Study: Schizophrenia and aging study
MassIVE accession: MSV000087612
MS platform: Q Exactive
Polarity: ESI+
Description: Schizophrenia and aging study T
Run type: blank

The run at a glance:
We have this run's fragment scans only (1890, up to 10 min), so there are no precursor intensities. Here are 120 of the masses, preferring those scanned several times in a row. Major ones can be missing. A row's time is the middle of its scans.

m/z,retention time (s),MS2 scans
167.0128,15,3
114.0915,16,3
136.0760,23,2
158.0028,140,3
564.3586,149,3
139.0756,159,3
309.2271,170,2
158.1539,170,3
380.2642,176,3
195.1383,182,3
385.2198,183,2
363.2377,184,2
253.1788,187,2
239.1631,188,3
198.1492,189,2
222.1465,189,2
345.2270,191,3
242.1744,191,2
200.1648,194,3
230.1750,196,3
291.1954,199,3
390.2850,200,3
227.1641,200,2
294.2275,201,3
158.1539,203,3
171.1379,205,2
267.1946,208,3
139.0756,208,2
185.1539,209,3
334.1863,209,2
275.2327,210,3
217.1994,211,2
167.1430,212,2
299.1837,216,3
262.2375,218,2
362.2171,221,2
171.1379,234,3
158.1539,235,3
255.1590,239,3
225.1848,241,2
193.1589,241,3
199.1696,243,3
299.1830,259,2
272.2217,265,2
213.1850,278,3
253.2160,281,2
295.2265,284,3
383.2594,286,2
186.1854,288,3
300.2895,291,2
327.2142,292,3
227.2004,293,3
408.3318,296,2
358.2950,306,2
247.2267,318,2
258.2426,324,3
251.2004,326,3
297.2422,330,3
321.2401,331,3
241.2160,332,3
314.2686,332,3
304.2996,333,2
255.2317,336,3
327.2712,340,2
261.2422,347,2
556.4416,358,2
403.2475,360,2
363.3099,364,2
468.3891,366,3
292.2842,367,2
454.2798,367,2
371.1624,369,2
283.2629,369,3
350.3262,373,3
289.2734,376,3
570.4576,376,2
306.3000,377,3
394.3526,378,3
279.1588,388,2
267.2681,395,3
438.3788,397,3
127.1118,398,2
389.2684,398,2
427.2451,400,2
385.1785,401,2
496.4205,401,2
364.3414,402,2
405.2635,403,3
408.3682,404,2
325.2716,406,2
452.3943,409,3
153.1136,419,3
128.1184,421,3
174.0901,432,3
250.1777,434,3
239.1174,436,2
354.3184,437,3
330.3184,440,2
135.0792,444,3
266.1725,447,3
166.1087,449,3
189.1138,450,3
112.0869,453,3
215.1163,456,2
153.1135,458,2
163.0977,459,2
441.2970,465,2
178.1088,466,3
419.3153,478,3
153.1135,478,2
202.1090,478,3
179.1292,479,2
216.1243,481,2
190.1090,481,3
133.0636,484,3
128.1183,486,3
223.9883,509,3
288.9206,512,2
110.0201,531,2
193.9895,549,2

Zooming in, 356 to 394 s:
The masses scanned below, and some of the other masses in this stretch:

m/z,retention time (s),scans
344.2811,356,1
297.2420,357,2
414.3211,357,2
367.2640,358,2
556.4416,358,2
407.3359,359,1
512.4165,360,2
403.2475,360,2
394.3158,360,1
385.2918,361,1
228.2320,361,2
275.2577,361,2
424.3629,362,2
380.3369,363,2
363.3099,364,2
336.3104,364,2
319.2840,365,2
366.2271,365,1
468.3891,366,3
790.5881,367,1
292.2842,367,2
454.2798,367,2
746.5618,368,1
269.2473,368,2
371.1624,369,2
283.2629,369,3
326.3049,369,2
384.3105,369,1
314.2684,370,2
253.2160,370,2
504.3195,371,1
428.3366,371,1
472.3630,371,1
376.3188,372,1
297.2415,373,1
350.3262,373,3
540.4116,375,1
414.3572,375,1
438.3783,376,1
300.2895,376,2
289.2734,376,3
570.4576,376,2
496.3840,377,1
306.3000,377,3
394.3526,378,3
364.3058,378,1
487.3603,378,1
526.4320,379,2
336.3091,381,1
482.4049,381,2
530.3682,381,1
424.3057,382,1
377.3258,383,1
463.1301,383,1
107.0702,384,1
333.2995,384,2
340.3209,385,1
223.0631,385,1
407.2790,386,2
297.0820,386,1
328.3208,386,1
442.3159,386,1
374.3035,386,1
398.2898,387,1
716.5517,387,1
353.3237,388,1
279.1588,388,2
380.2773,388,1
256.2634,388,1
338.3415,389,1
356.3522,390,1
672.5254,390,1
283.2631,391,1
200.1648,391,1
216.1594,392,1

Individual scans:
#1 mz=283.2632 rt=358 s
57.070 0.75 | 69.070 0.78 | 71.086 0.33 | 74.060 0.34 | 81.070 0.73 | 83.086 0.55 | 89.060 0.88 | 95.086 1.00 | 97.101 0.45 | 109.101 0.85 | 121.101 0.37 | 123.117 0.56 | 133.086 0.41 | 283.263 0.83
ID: Likely formula C18H34O2 ([M+H]+, ion C18H35O2+). Confidence 0.80.
Peak assignments:
283.263 C18H35O2+ (precursor)
109.101 C8H13+
97.101 C7H13+
95.086 C7H11+
83.086 C6H11+
81.070 C6H9+
71.086 C5H11+
69.070 C5H9+
57.070 C4H9+

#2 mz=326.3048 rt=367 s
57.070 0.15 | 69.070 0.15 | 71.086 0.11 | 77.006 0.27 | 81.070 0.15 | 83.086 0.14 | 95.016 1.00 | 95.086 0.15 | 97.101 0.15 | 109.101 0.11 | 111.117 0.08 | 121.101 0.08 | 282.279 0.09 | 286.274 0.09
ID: Composition C20H40NO2+; not identified further. This ion alone may not settle the call. Much of the strong signal is not assigned to this ion.

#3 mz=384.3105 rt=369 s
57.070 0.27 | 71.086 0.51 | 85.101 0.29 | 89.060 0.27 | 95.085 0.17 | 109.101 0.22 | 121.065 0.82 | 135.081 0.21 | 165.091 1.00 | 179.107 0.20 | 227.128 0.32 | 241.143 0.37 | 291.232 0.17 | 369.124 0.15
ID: Likely formula C22H38O4 ([M+NH4]+, ion C22H42NO4+). Confidence 0.84.
Peak assignments:
291.232 C19H31O2+
241.143 C13H21O4+
227.128 C12H19O4+
179.107 C11H15O2+
165.091 C10H13O2+
135.081 C9H11O+
121.065 C8H9O+
109.101 C8H13+
95.085 C7H11+
85.101 C6H13+
71.086 C5H11+
57.070 C4H9+

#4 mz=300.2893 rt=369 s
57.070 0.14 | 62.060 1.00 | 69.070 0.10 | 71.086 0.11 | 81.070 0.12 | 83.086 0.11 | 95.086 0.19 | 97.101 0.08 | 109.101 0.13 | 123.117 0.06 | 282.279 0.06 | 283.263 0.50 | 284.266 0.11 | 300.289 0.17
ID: [M+H]+ of NAE 16:0, C18H37NO2 (rule-based lipid annotation).
Peak assignments:
300.289 C18H38NO2+ (precursor)
283.263 C18H35O2+ (NH3 lost)
282.279 C18H36NO+ (H2O lost)
109.101 C8H13+
97.101 C7H13+
95.086 C7H11+
83.086 C6H11+
81.070 C6H9+
71.086 C5H11+
69.070 C5H9+
62.060 C2H8NO+
57.070 C4H9+

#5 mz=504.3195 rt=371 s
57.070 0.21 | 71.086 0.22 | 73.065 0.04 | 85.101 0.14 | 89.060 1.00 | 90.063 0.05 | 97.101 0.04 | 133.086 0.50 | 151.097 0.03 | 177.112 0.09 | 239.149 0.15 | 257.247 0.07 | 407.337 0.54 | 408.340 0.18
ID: [M+NH4]+ of C22H46O9S; probably C12-alkyl-5-ethoxy-sulfate, CCCCCCCCCCCCOCCOCCOCCOCCOCCOS(=O)(=O)O or a near isomer. Confidence 0.72. Class: Organic sulfuric acids and derivatives.
Peak assignments:
407.337 C22H47O6+ (H3NO3S lost)
257.247 C16H33O2+
239.149 C10H23O6+
177.112 C8H17O4+
133.086 C6H13O3+
89.060 C4H9O2+
85.101 C6H13+
73.065 C4H9O+
71.086 C5H11+
57.070 C4H9+

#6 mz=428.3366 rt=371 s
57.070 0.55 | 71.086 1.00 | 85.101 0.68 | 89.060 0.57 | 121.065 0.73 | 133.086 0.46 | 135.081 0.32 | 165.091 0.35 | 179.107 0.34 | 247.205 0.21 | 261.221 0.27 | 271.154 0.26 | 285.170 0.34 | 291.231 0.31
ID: Ion formula probably C24H46NO5+. Confidence 0.87.
Candidates for C24H42O5 [M+NH4]+, with the chance of each:
CCCCCCCCCCc1ccc(OCCOCCOCCOCCO)cc1 (in silico) (0.11)
not listed (0.89)
Peak assignments:
285.170 C15H25O5+
271.154 C14H23O5+
179.107 C11H15O2+
165.091 C10H13O2+
135.081 C9H11O+
121.065 C8H9O+
85.101 C6H13+
71.086 C5H11+
57.070 C4H9+

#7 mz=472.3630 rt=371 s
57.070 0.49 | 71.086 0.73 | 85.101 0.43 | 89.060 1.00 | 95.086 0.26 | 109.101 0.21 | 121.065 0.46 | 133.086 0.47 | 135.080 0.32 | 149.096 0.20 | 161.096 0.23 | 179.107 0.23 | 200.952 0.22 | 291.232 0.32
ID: Ion formula probably C26H50NO6+. Confidence 0.58.
Peak assignments:
179.107 C11H15O2+
161.096 C11H13O+
149.096 C10H13O+
135.080 C9H11O+
121.065 C8H9O+
109.101 C8H13+
95.086 C7H11+
85.101 C6H13+
71.086 C5H11+
57.070 C4H9+

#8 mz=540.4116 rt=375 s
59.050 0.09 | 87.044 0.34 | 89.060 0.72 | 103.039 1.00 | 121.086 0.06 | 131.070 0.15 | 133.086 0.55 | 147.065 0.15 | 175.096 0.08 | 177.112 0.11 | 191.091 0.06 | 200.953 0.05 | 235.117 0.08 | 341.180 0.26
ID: Likely formula C27H54O9 ([M+NH4]+, ion C27H58NO9+). Confidence 0.94. Class: Carboxylic acids and derivatives.
Candidates for C27H54O9 [M+NH4]+, with the chance of each:
CCCCCCCCCCCCCOCCOCCOCCOCCOCCOCCOCC(=O)O (0.13)
not listed (0.87)
Peak assignments:
341.180 C14H29O9+
235.117 C10H19O6+
191.091 C8H15O5+
177.112 C8H17O4+
175.096 C8H15O4+
147.065 C6H11O4+
133.086 C6H13O3+
131.070 C6H11O3+
103.039 C4H7O3+
89.060 C4H9O2+
87.044 C4H7O2+
59.050 C3H7O+

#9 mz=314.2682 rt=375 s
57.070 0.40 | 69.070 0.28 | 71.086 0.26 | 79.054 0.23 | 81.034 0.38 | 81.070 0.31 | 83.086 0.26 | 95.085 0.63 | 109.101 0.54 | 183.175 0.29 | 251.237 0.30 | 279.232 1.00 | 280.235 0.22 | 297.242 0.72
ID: Likely formula C18H32O3 ([M+NH4]+, ion C18H36NO3+). Confidence 0.87.
Peak assignments:
297.242 C18H33O3+ (NH3 lost)
279.232 C18H31O2+ (H2O + NH3 lost)
251.237 C17H31O+ (CH5NO2 lost)
183.175 C12H23O+
109.101 C8H13+
95.085 C7H11+
83.086 C6H11+
81.070 C6H9+
81.034 C5H5O+
79.054 C6H7+
71.086 C5H11+
69.070 C5H9+
57.070 C4H9+

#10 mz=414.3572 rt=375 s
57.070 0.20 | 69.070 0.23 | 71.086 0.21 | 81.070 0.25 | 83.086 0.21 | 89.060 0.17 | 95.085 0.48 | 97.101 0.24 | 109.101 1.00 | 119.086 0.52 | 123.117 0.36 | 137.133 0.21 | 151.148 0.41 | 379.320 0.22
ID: Likely formula C24H44O4 ([M+NH4]+, ion C24H48NO4+). Confidence 0.98.
Peak assignments:
379.320 C24H43O3+ (H2O + NH3 lost)
151.148 C11H19+
137.133 C10H17+
119.086 C9H11+
109.101 C8H13+
97.101 C7H13+
95.085 C7H11+
83.086 C6H11+
81.070 C6H9+
71.086 C5H11+
69.070 C5H9+
57.070 C4H9+

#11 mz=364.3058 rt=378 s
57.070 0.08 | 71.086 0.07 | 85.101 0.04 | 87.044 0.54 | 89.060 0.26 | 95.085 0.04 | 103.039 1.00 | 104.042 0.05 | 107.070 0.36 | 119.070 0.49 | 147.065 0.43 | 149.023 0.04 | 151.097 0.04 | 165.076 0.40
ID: Likely formula C19H38O5 ([M+NH4]+, ion C19H42NO5+). Confidence 0.93.
Candidates for C19H38O5 [M+NH4]+, with the chance of each:
2-[2-(2-tridecoxyethoxy)ethoxy]acetic acid, CCCCCCCCCCCCCOCCOCCOCC(=O)O (0.36)
not listed (0.64)
Peak assignments:
165.076 C6H13O5+
151.097 C6H15O4+
147.065 C6H11O4+
119.070 C5H11O3+
107.070 C4H11O3+
103.039 C4H7O3+
87.044 C4H7O2+
71.086 C5H11+
57.070 C4H9+

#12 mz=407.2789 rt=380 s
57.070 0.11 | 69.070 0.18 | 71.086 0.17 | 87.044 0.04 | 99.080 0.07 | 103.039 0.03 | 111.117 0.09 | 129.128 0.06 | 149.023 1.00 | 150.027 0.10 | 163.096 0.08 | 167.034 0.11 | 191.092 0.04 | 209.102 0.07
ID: Likely formula C24H38O5 ([M+H]+, ion C24H39O5+). Confidence 0.96.
Peak assignments:
167.034 C8H7O4+
163.096 C7H15O4+
149.023 C8H5O3+
129.128 C8H17O+
111.117 C8H15+
99.080 C6H11O+
87.044 C4H7O2+
71.086 C5H11+
69.070 C5H9+
57.070 C4H9+

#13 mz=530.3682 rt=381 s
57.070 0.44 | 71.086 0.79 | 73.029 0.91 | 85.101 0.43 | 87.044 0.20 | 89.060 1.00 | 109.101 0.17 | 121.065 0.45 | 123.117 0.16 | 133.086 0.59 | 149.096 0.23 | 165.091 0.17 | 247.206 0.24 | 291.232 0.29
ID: Likely formula C28H48O8 ([M+NH4]+, ion C28H52NO8+). Confidence 0.82.
Peak assignments:
291.232 C19H31O2+
247.206 C17H27O+
165.091 C10H13O2+
149.096 C10H13O+
121.065 C8H9O+
109.101 C8H13+
87.044 C4H7O2+
85.101 C6H13+
73.029 C3H5O2+
71.086 C5H11+
57.070 C4H9+

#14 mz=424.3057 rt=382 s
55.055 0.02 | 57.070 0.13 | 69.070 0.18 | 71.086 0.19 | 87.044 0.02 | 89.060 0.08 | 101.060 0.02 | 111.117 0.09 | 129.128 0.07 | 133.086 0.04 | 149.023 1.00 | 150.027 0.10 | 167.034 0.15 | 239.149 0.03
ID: Elutes with scan 12, and together they fit one molecule, C24H38O5, as [M+H]+ there and [M+NH4]+ here. The ion is then C24H42NO5+.
Peak assignments:
167.034 C8H7O4+
149.023 C8H5O3+
129.128 C8H17O+
111.117 C8H15+
71.086 C5H11+
69.070 C5H9+
57.070 C4H9+

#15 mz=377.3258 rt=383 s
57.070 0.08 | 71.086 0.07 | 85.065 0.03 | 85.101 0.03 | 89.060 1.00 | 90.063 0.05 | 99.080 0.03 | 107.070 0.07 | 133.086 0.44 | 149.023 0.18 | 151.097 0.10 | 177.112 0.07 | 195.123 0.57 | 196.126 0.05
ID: Likely formula C21H44O5 ([M+H]+, ion C21H45O5+). Confidence 0.97. Class: Organooxygen compounds.
Candidates for C21H44O5 [M+H]+, with the chance of each:
2-[2-[2-(2-tridecoxyethoxy)ethoxy]ethoxy]ethanol, CCCCCCCCCCCCCOCCOCCOCCOCCO (0.46)
2-[2-[2-[2-(11-methyldodecoxy)ethoxy]ethoxy]ethoxy]ethanol, CC(C)CCCCCCCCCCOCCOCCOCCOCCO (0.03)
not listed (0.51)
Peak assignments:
195.123 C8H19O5+
151.097 C6H15O4+
107.070 C4H11O3+
71.086 C5H11+
57.070 C4H9+

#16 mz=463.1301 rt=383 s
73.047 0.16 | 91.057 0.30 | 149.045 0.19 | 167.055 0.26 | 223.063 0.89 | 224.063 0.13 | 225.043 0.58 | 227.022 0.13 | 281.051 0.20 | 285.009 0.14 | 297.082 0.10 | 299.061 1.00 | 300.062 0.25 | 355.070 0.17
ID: C23H25F3N2O5S, [M+H-2H2O]+, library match (level 2). SMILES CC1CN(c2ccc(OC(F)(F)F)cc2)CC(C)N1S(=O)(=O)c1cccc2c1CC(C(=O)O)C2.
Peak assignments:
355.070 C19H10F3N2O2+
299.061 C16H13NO3S+•
297.082 C20H10FN2+
91.057 C4H11S+

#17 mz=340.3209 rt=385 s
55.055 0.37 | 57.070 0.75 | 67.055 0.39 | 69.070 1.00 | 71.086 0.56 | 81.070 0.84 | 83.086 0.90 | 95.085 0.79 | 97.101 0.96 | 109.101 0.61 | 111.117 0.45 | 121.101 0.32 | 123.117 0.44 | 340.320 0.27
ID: Composition C21H42NO2+; not identified further. Confidence 0.99.
Peak assignments:
340.320 C21H42NO2+ (precursor)
111.117 C8H15+
109.101 C8H13+
97.101 C7H13+
95.085 C7H11+
83.086 C6H11+
81.070 C6H9+
71.086 C5H11+
69.070 C5H9+
67.055 C5H7+
57.070 C4H9+
55.055 C4H7+

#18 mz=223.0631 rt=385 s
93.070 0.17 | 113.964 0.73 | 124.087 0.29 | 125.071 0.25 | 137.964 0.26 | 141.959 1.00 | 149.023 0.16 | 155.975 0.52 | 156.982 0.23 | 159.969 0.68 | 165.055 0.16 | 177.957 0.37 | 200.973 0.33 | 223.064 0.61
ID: Reads as inorganic or metal-containing ion. Confidence 0.80.

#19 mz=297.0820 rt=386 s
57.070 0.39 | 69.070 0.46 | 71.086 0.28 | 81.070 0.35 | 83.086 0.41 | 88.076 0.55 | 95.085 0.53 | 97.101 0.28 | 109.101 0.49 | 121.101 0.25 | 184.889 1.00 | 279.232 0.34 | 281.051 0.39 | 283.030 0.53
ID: Low-mass fragments fit 95.085 C7H11+, 88.076 C4H10NO+, 83.086 C6H11+, 81.070 C6H9+, 71.086 C5H11+, 69.070 C5H9+, 57.070 C4H9+.

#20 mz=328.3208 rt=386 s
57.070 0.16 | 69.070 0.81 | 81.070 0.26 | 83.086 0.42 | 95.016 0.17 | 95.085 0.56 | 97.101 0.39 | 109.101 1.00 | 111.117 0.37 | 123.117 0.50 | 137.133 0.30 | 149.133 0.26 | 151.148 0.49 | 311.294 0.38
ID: Likely formula C20H38O2 ([M+NH4]+, ion C20H42NO2+). Confidence 0.96.
Peak assignments:
311.294 C20H39O2+ (NH3 lost)
151.148 C11H19+
149.133 C11H17+
137.133 C10H17+
111.117 C8H15+
109.101 C8H13+
97.101 C7H13+
95.085 C7H11+
83.086 C6H11+
81.070 C6H9+
69.070 C5H9+
57.070 C4H9+

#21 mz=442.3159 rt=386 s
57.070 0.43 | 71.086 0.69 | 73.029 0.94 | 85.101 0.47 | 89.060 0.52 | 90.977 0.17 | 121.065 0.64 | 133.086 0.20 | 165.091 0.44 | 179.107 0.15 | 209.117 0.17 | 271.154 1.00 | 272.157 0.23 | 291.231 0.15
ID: Likely formula C24H40O6 ([M+NH4]+, ion C24H44NO6+). Confidence 0.87.
Peak assignments:
291.231 C19H31O2+
271.154 C14H23O5+
209.117 C12H17O3+
179.107 C11H15O2+
165.091 C10H13O2+
121.065 C8H9O+
85.101 C6H13+
73.029 C3H5O2+
71.086 C5H11+
57.070 C4H9+

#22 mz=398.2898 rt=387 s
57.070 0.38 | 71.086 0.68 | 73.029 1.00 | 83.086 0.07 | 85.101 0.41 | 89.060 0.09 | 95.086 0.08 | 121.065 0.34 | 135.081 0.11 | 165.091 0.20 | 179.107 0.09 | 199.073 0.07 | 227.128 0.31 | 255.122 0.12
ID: Likely formula C22H36O5 ([M+NH4]+, ion C22H40NO5+). Confidence 0.94.
Peak assignments:
255.122 C13H19O5+
227.128 C12H19O4+
179.107 C11H15O2+
165.091 C10H13O2+
135.081 C9H11O+
121.065 C8H9O+
95.086 C7H11+
85.101 C6H13+
83.086 C6H11+
73.029 C3H5O2+
71.086 C5H11+
57.070 C4H9+

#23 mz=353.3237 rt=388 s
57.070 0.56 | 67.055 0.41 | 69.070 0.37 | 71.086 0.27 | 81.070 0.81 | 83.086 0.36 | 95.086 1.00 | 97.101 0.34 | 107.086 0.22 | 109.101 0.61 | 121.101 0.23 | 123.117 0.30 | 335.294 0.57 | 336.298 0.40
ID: Precursor loses NH3 to 336.298. Low-mass fragments fit 109.101 C8H13+, 107.086 C8H11+, 97.101 C7H13+, 95.086 C7H11+, 83.086 C6H11+, 81.070 C6H9+, 71.086 C5H11+, 69.070 C5H9+, 67.055 C5H7+, 57.070 C4H9+.

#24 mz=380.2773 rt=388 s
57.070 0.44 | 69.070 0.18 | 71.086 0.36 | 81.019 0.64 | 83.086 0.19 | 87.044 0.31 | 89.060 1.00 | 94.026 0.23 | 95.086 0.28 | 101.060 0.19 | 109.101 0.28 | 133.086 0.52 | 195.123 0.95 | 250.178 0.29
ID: Ion formula probably C20H39NNaO4+. Confidence 0.80.
Peak assignments:
250.178 C13H25NNaO2+
109.101 C8H13+
101.060 C5H9O2+
95.086 C7H11+
94.026 C3H5NNaO+
87.044 C4H7O2+
83.086 C6H11+
71.086 C5H11+
69.070 C5H9+
57.070 C4H9+

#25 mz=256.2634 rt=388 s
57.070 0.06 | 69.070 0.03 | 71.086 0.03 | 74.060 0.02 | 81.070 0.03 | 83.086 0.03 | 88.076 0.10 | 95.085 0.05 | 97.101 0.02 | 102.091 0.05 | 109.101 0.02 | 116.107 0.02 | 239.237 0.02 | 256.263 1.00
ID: Likely formula C16H33NO ([M+H]+, ion C16H34NO+). Confidence 0.85.
Candidates for C16H33NO [M+H]+, with the chance of each:
Palmitamide, CCCCCCCCCCCCCCCC(N)=O (0.16)
not listed (0.84)
Peak assignments:
256.263 C16H34NO+ (precursor)
239.237 C16H31O+ (NH3 lost)
116.107 C6H14NO+
109.101 C8H13+
102.091 C5H12NO+
97.101 C7H13+
95.085 C7H11+
88.076 C4H10NO+
83.086 C6H11+
81.070 C6H9+
74.060 C3H8NO+
71.086 C5H11+
69.070 C5H9+
57.070 C4H9+

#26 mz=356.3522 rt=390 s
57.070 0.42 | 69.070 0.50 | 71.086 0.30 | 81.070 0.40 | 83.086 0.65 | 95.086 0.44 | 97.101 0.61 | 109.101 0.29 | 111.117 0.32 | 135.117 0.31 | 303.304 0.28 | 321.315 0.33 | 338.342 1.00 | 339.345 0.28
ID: Likely formula C22H45NO2 ([M+H]+, ion C22H46NO2+). Confidence 0.92. Class: Fatty Acyls.
Peak assignments:
338.342 C22H44NO+ (H2O lost)
321.315 C22H41O+ (H2O + NH3 lost)
303.304 C22H39+ (2 H2O + NH3 lost)
135.117 C10H15+
111.117 C8H15+
109.101 C8H13+
97.101 C7H13+
95.086 C7H11+
83.086 C6H11+
81.070 C6H9+
71.086 C5H11+
69.070 C5H9+
57.070 C4H9+

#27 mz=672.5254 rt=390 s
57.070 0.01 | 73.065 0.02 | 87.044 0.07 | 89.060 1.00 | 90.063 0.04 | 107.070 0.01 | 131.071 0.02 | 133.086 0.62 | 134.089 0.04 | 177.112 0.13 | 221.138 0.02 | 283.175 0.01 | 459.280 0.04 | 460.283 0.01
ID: Likely formula C34H70O11 ([M+NH4]+, ion C34H74NO11+). Confidence 0.92. Class: Organooxygen compounds.
Candidates for C34H70O11 [M+NH4]+, with the chance of each:
CCCCCCCCCCCCCCOCCOCCOCCOCCOCCOCCOCCOCCOCCOCCO (0.28)
CCCCCCCCCCCCC(C)OCCOCCOCCOCCOCCOCCOCCOCCOCCOCCO (in silico) (0.05)
not listed (0.67)
Peak assignments:
459.280 C20H43O11+
177.112 C8H17O4+
133.086 C6H13O3+
89.060 C4H9O2+
87.044 C4H7O2+

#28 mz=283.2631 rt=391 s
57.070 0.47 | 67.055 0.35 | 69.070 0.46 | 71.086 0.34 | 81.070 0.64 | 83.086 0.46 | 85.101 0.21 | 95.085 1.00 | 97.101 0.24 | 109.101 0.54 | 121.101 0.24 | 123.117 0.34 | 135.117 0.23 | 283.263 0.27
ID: Composition C18H35O2+; not identified further. Confidence 1.00.
Peak assignments:
283.263 C18H35O2+ (precursor)
135.117 C10H15+
109.101 C8H13+
97.101 C7H13+
95.085 C7H11+
85.101 C6H13+
83.086 C6H11+
81.070 C6H9+
71.086 C5H11+
69.070 C5H9+
67.055 C5H7+
57.070 C4H9+

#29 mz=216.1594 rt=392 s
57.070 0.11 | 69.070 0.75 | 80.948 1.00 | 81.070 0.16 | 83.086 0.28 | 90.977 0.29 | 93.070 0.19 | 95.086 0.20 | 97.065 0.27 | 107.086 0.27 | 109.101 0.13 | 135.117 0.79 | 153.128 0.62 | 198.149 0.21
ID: Composition C11H22NO3+; not identified further. Confidence 1.00.
Peak assignments:
198.149 C11H20NO2+ (H2O lost)
153.128 C10H17O+ (CH5NO2 lost)
135.117 C10H15+
109.101 C8H13+
107.086 C8H11+
97.065 C6H9O+
95.086 C7H11+
93.070 C7H9+
83.086 C6H11+
81.070 C6H9+
69.070 C5H9+
57.070 C4H9+

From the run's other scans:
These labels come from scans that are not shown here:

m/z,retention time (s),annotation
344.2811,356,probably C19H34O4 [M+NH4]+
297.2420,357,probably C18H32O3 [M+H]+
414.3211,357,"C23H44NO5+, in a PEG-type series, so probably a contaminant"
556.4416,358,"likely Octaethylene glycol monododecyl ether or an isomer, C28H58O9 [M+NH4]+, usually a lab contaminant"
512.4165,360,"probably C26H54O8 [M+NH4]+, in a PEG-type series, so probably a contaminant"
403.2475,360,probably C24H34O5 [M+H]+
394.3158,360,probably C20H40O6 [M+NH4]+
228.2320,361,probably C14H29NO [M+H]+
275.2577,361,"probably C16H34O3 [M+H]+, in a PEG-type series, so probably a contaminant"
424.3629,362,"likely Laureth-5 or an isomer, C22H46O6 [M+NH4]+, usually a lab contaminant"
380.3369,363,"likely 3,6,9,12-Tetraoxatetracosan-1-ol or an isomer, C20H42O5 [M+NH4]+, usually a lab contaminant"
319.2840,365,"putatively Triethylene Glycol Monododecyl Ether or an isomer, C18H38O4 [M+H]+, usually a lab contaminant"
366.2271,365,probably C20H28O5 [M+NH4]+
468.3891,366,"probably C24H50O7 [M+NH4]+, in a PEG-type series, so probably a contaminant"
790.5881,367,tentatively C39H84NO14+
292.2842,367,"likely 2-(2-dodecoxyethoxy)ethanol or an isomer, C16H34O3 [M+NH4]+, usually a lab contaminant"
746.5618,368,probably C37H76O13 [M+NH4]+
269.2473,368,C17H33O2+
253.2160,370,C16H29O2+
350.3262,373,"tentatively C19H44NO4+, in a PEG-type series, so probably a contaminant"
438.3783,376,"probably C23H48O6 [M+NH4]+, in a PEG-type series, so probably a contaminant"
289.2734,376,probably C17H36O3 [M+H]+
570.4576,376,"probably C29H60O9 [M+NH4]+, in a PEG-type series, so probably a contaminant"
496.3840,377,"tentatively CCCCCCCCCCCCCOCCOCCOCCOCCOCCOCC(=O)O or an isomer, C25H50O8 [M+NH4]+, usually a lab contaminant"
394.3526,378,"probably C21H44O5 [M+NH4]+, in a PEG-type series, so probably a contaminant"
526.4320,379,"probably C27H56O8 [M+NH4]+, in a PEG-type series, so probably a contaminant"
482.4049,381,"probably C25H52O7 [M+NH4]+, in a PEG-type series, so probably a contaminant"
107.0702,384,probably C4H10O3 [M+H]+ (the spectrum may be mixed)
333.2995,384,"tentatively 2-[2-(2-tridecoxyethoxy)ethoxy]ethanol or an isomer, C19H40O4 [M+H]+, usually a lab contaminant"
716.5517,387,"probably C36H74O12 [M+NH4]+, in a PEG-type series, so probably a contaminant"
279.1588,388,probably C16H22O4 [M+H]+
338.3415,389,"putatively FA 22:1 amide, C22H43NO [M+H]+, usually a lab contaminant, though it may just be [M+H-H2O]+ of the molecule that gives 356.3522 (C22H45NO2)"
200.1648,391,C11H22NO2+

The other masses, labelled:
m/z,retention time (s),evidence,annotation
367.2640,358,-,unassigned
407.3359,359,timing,"probably [M+H]+ of the molecule that gives 424.3629 (likely Laureth-5 or an isomer), usually a lab contaminant"
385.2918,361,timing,"probably [M+Na]+ of the molecule that gives 380.3369 (likely 3,6,9,12-Tetraoxatetracosan-1-ol or an isomer), usually a lab contaminant"
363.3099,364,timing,"probably [M+H]+ of the molecule that gives 380.3369 (likely 3,6,9,12-Tetraoxatetracosan-1-ol or an isomer), usually a lab contaminant"
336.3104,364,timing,"probably [M+NH4]+ of the molecule that gives 319.2840 (putatively Triethylene Glycol Monododecyl Ether or an isomer), usually a lab contaminant"
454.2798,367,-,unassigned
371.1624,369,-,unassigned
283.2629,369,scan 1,probably C18H34O2 [M+H]+
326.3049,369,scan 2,probably C20H40NO2+ (the spectrum may be mixed)
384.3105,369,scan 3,probably C22H38O4 [M+NH4]+
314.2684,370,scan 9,probably C18H32O3 [M+NH4]+
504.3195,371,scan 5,"likely C12-alkyl-5-ethoxy-sulfate or an isomer, C22H46O9S [M+NH4]+, usually a lab contaminant"
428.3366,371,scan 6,tentatively C24H46NO5+
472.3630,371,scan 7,tentatively C26H50NO6+
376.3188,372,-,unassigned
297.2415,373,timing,probably [M+H]+ of the molecule that gives 314.2684 (C18H32O3)
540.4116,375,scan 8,"probably C27H54O9 [M+NH4]+, in a PEG-type series, so probably a contaminant"
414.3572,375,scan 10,probably C24H44O4 [M+NH4]+
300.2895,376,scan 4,"NAE 16:0, C18H37NO2 [M+H]+"
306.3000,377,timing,probably [M+NH4]+ of the molecule that gives 289.2734 (C17H36O3)
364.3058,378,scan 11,"probably C19H38O5 [M+NH4]+, in a PEG-type series, so probably a contaminant"
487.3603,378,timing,"probably [M+Na]+ of the molecule that gives 482.4049 (C25H52O7), in a PEG-type series, so probably a contaminant"
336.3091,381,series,"probably an ethoxylated polymer, one of a series with steps of C2H4O"
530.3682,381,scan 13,probably C28H48O8 [M+NH4]+
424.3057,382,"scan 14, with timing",probably [M+NH4]+ of the molecule that gives 407.2790 (C24H38O5)
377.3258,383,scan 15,probably C21H44O5 [M+H]+
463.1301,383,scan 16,"putatively CC1CN(c2ccc(OC(F)(F)F)cc2)CC(C)N1S(=O)(=O)c1cccc2c1CC(C(=O)O)C2, C23H25F3N2O5S [M+H-2H2O]+"
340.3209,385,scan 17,C21H42NO2+
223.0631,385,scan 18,probably an inorganic or metal-containing ion
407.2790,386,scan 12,probably C24H38O5 [M+H]+
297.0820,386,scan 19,unassigned
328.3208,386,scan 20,probably C20H38O2 [M+NH4]+
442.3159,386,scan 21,probably C24H40O6 [M+NH4]+
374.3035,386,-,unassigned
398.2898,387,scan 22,probably C22H36O5 [M+NH4]+
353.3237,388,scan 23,unassigned
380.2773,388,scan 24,tentatively C20H39NNaO4+
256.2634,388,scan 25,probably C16H33NO [M+H]+
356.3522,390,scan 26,probably C22H45NO2 [M+H]+
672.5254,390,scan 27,"probably C34H70O11 [M+NH4]+, in a PEG-type series, so probably a contaminant"
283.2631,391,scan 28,C18H35O2+
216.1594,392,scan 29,C11H22NO3+

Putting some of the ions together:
- At 362 s, 2 masses probably come from one molecule, likely Laureth-5 or an isomer (C22H46O6), usually a lab contaminant: 424.3629 [M+NH4]+ and 407.3359 [M+H]+.
- At 363 s, 3 masses probably come from one molecule, likely 3,6,9,12-Tetraoxatetracosan-1-ol or an isomer (C20H42O5), usually a lab contaminant: 380.3369 [M+NH4]+, 363.3099 [M+H]+ and 385.2918 [M+Na]+.
- At 365 s, 2 masses probably come from one molecule, putatively Triethylene Glycol Monododecyl Ether or an isomer (C18H38O4), usually a lab contaminant: 319.2840 [M+H]+ and 336.3104 [M+NH4]+.
- At 370 s, 2 masses probably come from one molecule, C18H32O3: 314.2684 [M+NH4]+ and 297.2415 [M+H]+.
- At 376 s, 2 masses probably come from one molecule, C17H36O3: 289.2734 [M+H]+ and 306.3000 [M+NH4]+.
- At 381 s, 2 masses probably come from one molecule, C25H52O7, in a PEG-type series, so probably a contaminant: 482.4049 [M+NH4]+ and 487.3603 [M+Na]+.
- At 386 s, 2 masses probably come from one molecule, C24H38O5: 407.2790 [M+H]+ and 424.3057 [M+NH4]+.